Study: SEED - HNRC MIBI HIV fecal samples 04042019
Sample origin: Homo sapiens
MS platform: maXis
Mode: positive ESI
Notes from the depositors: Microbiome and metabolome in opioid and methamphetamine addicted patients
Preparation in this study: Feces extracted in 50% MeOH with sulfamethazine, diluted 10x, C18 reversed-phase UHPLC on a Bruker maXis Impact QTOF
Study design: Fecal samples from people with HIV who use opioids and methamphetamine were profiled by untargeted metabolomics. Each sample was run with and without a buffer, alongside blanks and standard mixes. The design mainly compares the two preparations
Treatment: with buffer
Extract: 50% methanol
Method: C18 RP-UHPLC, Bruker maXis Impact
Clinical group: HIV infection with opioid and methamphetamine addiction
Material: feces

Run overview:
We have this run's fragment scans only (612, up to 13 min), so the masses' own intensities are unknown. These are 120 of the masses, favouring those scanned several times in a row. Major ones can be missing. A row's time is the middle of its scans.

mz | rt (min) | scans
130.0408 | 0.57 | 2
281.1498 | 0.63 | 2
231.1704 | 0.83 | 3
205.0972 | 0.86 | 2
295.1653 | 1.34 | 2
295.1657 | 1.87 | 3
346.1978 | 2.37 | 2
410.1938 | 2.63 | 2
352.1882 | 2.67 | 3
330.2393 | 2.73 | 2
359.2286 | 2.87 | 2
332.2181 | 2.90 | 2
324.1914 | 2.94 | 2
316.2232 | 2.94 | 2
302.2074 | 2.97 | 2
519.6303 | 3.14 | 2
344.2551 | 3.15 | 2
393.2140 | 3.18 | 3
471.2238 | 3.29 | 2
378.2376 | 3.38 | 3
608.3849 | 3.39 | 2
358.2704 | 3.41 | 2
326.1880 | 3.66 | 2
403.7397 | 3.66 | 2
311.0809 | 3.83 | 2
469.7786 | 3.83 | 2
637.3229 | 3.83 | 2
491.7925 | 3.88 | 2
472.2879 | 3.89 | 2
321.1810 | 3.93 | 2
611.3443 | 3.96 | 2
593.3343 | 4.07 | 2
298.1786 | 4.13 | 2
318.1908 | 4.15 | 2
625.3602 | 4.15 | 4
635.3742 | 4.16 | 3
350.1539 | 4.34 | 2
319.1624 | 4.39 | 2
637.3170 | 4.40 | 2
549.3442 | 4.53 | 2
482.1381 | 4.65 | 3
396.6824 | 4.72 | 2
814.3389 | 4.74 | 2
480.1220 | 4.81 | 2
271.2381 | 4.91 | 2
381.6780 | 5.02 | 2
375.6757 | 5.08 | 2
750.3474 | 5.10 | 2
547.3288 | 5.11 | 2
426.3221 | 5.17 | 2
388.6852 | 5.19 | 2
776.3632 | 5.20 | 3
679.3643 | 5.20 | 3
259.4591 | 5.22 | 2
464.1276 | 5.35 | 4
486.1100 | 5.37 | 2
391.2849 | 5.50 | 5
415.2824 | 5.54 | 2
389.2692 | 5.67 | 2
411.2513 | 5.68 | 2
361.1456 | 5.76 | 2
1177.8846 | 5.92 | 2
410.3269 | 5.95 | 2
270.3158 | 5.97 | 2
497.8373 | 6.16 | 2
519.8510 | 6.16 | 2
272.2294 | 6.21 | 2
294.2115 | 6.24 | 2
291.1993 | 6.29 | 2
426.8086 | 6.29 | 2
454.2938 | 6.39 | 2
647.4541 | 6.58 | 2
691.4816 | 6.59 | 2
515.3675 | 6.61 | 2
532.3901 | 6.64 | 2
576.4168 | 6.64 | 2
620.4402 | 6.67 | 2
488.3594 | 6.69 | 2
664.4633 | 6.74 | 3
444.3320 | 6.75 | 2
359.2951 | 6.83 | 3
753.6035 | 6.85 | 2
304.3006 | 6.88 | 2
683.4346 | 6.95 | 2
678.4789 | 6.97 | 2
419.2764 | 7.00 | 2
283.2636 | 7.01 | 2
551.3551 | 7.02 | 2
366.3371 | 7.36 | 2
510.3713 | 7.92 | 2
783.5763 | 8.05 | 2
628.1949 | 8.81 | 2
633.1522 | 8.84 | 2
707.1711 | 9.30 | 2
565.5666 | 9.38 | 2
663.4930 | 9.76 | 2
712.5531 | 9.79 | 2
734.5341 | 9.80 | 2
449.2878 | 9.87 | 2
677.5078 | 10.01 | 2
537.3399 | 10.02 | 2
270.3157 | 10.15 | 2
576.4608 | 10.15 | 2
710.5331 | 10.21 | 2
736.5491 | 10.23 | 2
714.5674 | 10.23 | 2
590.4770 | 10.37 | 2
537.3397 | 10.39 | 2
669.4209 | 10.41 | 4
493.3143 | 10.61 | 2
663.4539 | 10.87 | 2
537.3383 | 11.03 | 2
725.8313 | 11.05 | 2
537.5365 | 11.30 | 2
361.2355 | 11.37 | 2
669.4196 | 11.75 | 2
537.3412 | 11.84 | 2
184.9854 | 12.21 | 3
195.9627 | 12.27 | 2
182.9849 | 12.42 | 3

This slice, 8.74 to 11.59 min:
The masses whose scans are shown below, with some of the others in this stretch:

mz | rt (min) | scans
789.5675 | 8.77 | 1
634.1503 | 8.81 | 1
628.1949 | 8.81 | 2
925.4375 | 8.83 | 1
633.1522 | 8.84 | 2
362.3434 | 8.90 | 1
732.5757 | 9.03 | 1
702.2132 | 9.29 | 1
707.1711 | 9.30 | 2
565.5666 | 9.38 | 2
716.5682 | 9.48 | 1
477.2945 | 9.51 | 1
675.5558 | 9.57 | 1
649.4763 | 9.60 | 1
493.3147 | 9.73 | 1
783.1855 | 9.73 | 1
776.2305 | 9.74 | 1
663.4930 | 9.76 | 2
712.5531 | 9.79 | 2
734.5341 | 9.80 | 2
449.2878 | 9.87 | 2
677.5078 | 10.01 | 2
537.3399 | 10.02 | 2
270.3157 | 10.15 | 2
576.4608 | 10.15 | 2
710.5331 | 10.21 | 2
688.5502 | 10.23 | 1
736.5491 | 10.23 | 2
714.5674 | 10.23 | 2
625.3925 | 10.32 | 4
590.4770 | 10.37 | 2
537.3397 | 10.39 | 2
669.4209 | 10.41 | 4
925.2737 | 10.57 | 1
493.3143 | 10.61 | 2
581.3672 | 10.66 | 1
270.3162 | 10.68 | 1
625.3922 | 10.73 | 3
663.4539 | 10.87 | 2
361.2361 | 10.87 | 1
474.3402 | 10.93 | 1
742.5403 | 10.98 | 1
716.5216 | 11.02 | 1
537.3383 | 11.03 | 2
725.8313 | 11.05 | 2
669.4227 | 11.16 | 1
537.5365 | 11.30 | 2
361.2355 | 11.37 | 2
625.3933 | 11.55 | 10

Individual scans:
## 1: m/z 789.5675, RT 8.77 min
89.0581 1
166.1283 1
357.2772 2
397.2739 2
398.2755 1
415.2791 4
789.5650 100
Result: Best ion formula, uncertain: C48H78NaO7+. A better scan would help confirm this.

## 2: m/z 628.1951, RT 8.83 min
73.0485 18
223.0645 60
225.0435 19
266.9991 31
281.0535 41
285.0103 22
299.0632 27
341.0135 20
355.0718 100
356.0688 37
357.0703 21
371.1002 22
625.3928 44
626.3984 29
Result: Formula: undetermined. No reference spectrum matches.

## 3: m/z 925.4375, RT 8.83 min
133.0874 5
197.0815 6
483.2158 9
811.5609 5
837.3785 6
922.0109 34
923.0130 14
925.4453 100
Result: Best ion formula, uncertain: C44H70NaO19+. A better scan would help confirm this.

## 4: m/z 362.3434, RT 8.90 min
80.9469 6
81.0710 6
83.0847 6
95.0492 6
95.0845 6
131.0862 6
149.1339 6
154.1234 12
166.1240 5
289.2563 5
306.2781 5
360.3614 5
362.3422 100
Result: The ion is C24H44NO+. A better scan would help confirm this. Confidence 0.93.
Peaks: 83.0847 C6H11+ | 95.0492 C6H7O+ | 95.0845 C7H11+ | 131.0862 C10H11+ | 154.1234 C9H16NO+ | 306.2781 C20H36NO+ (loss of C4H8) | 362.3422 C24H44NO+ precursor

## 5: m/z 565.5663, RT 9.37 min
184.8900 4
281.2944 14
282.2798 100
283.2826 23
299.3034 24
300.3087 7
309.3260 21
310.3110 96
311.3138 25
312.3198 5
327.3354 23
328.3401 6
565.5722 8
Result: [M+H]+ of C36H72N2O2; probably N-[2-(hexadecanoylamino)ethyl]octadecanamide, CCCCCCCCCCCCCCCCCC(=O)NCCNC(=O)CCCCCCCCCCCCCCC or a near isomer. Confidence 0.73. Class: Fatty Acyls.
Peaks: 281.2944 C18H37N2+ | 282.2798 C18H36NO+ | 309.3260 C20H41N2+ | 310.3110 C20H40NO+ | 565.5722 C36H73N2O2+ precursor

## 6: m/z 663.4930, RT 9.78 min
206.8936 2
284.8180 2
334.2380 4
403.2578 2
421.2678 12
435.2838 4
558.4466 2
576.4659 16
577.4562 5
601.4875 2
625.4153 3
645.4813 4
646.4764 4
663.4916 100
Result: The ion is C36H68N2NaO7+. Confidence 1.00. Class: Carboxylic acids and derivatives.
Peaks: 334.2380 C20H32NO3+ | 403.2578 C21H36N2NaO4+ | 421.2678 C21H38N2NaO5+ | 435.2838 C22H40N2NaO5+ | 645.4813 C36H66N2NaO6+ (loss of H2O) | 663.4916 C36H68N2NaO7+ precursor

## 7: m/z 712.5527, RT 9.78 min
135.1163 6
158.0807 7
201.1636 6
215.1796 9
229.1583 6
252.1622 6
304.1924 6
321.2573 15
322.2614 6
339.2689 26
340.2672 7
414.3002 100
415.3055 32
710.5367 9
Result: Tentatively CCCCCC=CCC=CCCCCCCCC(=O)OC1CCC2(C)C(CCC3C2CC(O)C2(C)C(C(C)CCC(=O)NCC(=O)O)CCC32)C1 or a related isomer (C44H73NO6, [M+H]+). Confidence 0.58. Class: Steroids and steroid derivatives.
Peaks: 135.1163 C10H15+ | 158.0807 C7H12NO3+ | 201.1636 C15H21+ | 215.1796 C16H23+ | 229.1583 C16H21O+ | 321.2573 C24H33+ | 339.2689 C24H35O+ | 414.3002 C26H40NO3+

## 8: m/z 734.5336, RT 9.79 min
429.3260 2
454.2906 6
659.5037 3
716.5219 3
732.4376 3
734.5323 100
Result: Elutes with scan 7, and the two masses fit one molecule, C44H73NO6, as [M+H]+ there and [M+Na]+ here. The ion is then C44H73NNaO6+.

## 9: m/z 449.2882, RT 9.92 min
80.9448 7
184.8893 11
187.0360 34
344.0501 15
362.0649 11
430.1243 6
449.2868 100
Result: Best ion formula, uncertain: C24H42NaO6+. This ion alone may not settle the call.

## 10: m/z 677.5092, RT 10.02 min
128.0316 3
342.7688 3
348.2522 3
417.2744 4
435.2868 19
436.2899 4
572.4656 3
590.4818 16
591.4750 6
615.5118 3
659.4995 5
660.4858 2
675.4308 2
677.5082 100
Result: Best ion formula, uncertain: C37H70N2NaO7+. A better scan would help confirm this.

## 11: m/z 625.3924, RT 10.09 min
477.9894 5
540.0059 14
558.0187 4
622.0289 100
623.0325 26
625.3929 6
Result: Best ion formula, uncertain: C32H58NaO10+. This ion alone may not settle the call. Much of the strong signal is not assigned to this ion.

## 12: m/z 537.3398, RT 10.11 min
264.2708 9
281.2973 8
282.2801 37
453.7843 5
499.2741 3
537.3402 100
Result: Best ion formula, uncertain: C28H50NaO8+. This ion alone may not settle the call.

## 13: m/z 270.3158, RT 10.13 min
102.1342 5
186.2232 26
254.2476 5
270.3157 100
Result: The ion is C18H40N+.

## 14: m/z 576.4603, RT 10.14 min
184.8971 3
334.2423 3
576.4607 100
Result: The ion is C33H63NNaO5+. A better scan would help confirm this.

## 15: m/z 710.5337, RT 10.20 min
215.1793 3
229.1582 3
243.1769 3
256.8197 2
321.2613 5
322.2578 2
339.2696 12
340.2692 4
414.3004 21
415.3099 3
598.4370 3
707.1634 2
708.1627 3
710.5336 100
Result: Best ion formula, uncertain: C44H72NO6+.

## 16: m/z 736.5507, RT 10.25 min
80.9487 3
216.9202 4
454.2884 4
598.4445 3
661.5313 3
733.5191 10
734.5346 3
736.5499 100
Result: Best ion formula, uncertain: C44H75NNaO6+. A better scan would help confirm this.

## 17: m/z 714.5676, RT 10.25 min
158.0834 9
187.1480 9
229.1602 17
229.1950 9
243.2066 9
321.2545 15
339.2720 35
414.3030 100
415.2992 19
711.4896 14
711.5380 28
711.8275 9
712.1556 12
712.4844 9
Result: The ion is C44H76NO6+. A better scan would help confirm this.

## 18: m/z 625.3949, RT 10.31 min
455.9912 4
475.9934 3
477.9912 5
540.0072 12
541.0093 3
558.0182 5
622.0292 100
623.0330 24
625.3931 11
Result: Best ion formula, uncertain: C32H58NaO10+. This ion alone may not settle the call. Much of the strong signal is not assigned to this ion.

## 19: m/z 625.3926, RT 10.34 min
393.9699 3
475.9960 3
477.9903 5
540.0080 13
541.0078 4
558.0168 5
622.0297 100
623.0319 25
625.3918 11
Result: Best ion formula, uncertain: C32H58NaO10+. This ion alone may not settle the call. Much of the strong signal is not assigned to this ion.

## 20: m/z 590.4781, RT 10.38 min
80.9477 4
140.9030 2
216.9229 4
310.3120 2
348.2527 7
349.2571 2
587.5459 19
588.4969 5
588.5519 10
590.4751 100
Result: Best ion formula, uncertain: C34H65NNaO5+.

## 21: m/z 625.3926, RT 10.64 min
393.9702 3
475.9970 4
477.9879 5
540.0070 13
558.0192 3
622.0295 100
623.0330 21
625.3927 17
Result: Best ion formula, uncertain: C32H58NaO10+. This ion alone may not settle the call. Much of the strong signal is not assigned to this ion.

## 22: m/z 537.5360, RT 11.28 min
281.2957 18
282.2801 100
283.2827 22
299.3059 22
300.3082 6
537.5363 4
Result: The ion is C34H69N2O2+.

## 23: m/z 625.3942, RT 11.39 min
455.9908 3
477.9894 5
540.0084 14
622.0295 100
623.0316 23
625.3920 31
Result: Best ion formula, uncertain: C32H58NaO10+. This ion alone may not settle the call. Much of the strong signal is not assigned to this ion.

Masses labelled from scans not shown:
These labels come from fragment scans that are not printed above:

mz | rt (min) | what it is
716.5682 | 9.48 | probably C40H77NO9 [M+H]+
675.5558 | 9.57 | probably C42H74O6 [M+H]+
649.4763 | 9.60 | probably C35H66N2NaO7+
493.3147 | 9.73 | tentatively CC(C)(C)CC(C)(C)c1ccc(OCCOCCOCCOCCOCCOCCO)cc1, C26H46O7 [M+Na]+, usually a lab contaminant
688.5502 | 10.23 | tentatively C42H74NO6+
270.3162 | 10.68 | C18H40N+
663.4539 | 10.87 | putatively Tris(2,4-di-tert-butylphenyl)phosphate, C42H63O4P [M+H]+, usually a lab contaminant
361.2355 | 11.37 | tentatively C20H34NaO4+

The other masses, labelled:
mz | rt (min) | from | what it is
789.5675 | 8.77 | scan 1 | tentatively C48H78NaO7+
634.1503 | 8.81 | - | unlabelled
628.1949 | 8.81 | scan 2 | unlabelled
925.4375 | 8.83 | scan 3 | tentatively C44H70NaO19+
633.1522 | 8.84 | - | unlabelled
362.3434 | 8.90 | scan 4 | probably C24H44NO+
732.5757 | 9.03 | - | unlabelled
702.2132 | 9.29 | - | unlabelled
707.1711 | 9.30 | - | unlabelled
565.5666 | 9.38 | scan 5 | likely N-[2-(hexadecanoylamino)ethyl]octadecanamide or an isomer, C36H72N2O2 [M+H]+, usually a lab contaminant
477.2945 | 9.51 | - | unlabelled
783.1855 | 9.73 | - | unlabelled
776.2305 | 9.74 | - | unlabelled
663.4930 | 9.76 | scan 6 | C36H68N2NaO7+
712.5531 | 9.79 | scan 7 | tentatively CCCCCC=CCC=CCCCCCCCC(=O)OC1CCC2(C)C(CCC3C2CC(O)C2(C)C(C(C)CCC(=O)NCC(=O)O)CCC32)C1 or an isomer, C44H73NO6 [M+H]+
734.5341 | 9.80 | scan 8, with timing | probably [M+Na]+ of the molecule that gives 712.5531 (C44H73NO6)
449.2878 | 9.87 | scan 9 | tentatively C24H42NaO6+
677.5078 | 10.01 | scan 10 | tentatively C37H70N2NaO7+
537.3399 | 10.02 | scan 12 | tentatively C28H50NaO8+
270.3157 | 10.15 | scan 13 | probably C18H40N+
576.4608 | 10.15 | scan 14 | probably C33H63NNaO5+
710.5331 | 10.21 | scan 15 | tentatively C44H72NO6+
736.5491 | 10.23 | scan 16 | tentatively C44H75NNaO6+
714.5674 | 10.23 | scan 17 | probably C44H76NO6+
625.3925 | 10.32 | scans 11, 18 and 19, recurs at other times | tentatively C32H58NaO10+ (the spectrum may be mixed) (perhaps background, or a peak's tail)
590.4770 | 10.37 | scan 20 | tentatively C34H65NNaO5+
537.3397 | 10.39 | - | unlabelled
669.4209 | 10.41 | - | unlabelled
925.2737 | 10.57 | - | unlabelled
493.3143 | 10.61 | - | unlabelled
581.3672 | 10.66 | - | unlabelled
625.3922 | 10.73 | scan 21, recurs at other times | tentatively C32H58NaO10+ (the spectrum may be mixed) (perhaps background, or a peak's tail)
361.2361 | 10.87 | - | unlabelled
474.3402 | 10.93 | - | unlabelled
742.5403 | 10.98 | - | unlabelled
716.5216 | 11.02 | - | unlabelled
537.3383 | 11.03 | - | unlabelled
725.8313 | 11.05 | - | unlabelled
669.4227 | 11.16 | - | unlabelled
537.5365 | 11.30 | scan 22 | probably C34H69N2O2+
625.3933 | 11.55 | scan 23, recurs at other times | tentatively C32H58NaO10+ (the spectrum may be mixed) (perhaps background, or a peak's tail)

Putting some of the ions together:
- At 9.79 min, 2 masses probably come from one molecule, tentatively CCCCCC=CCC=CCCCCCCCC(=O)OC1CCC2(C)C(CCC3C2CC(O)C2(C)C(C(C)CCC(=O)NCC(=O)O)CCC32)C1 or an isomer (C44H73NO6): 712.5531 [M+H]+ and 734.5341 [M+Na]+.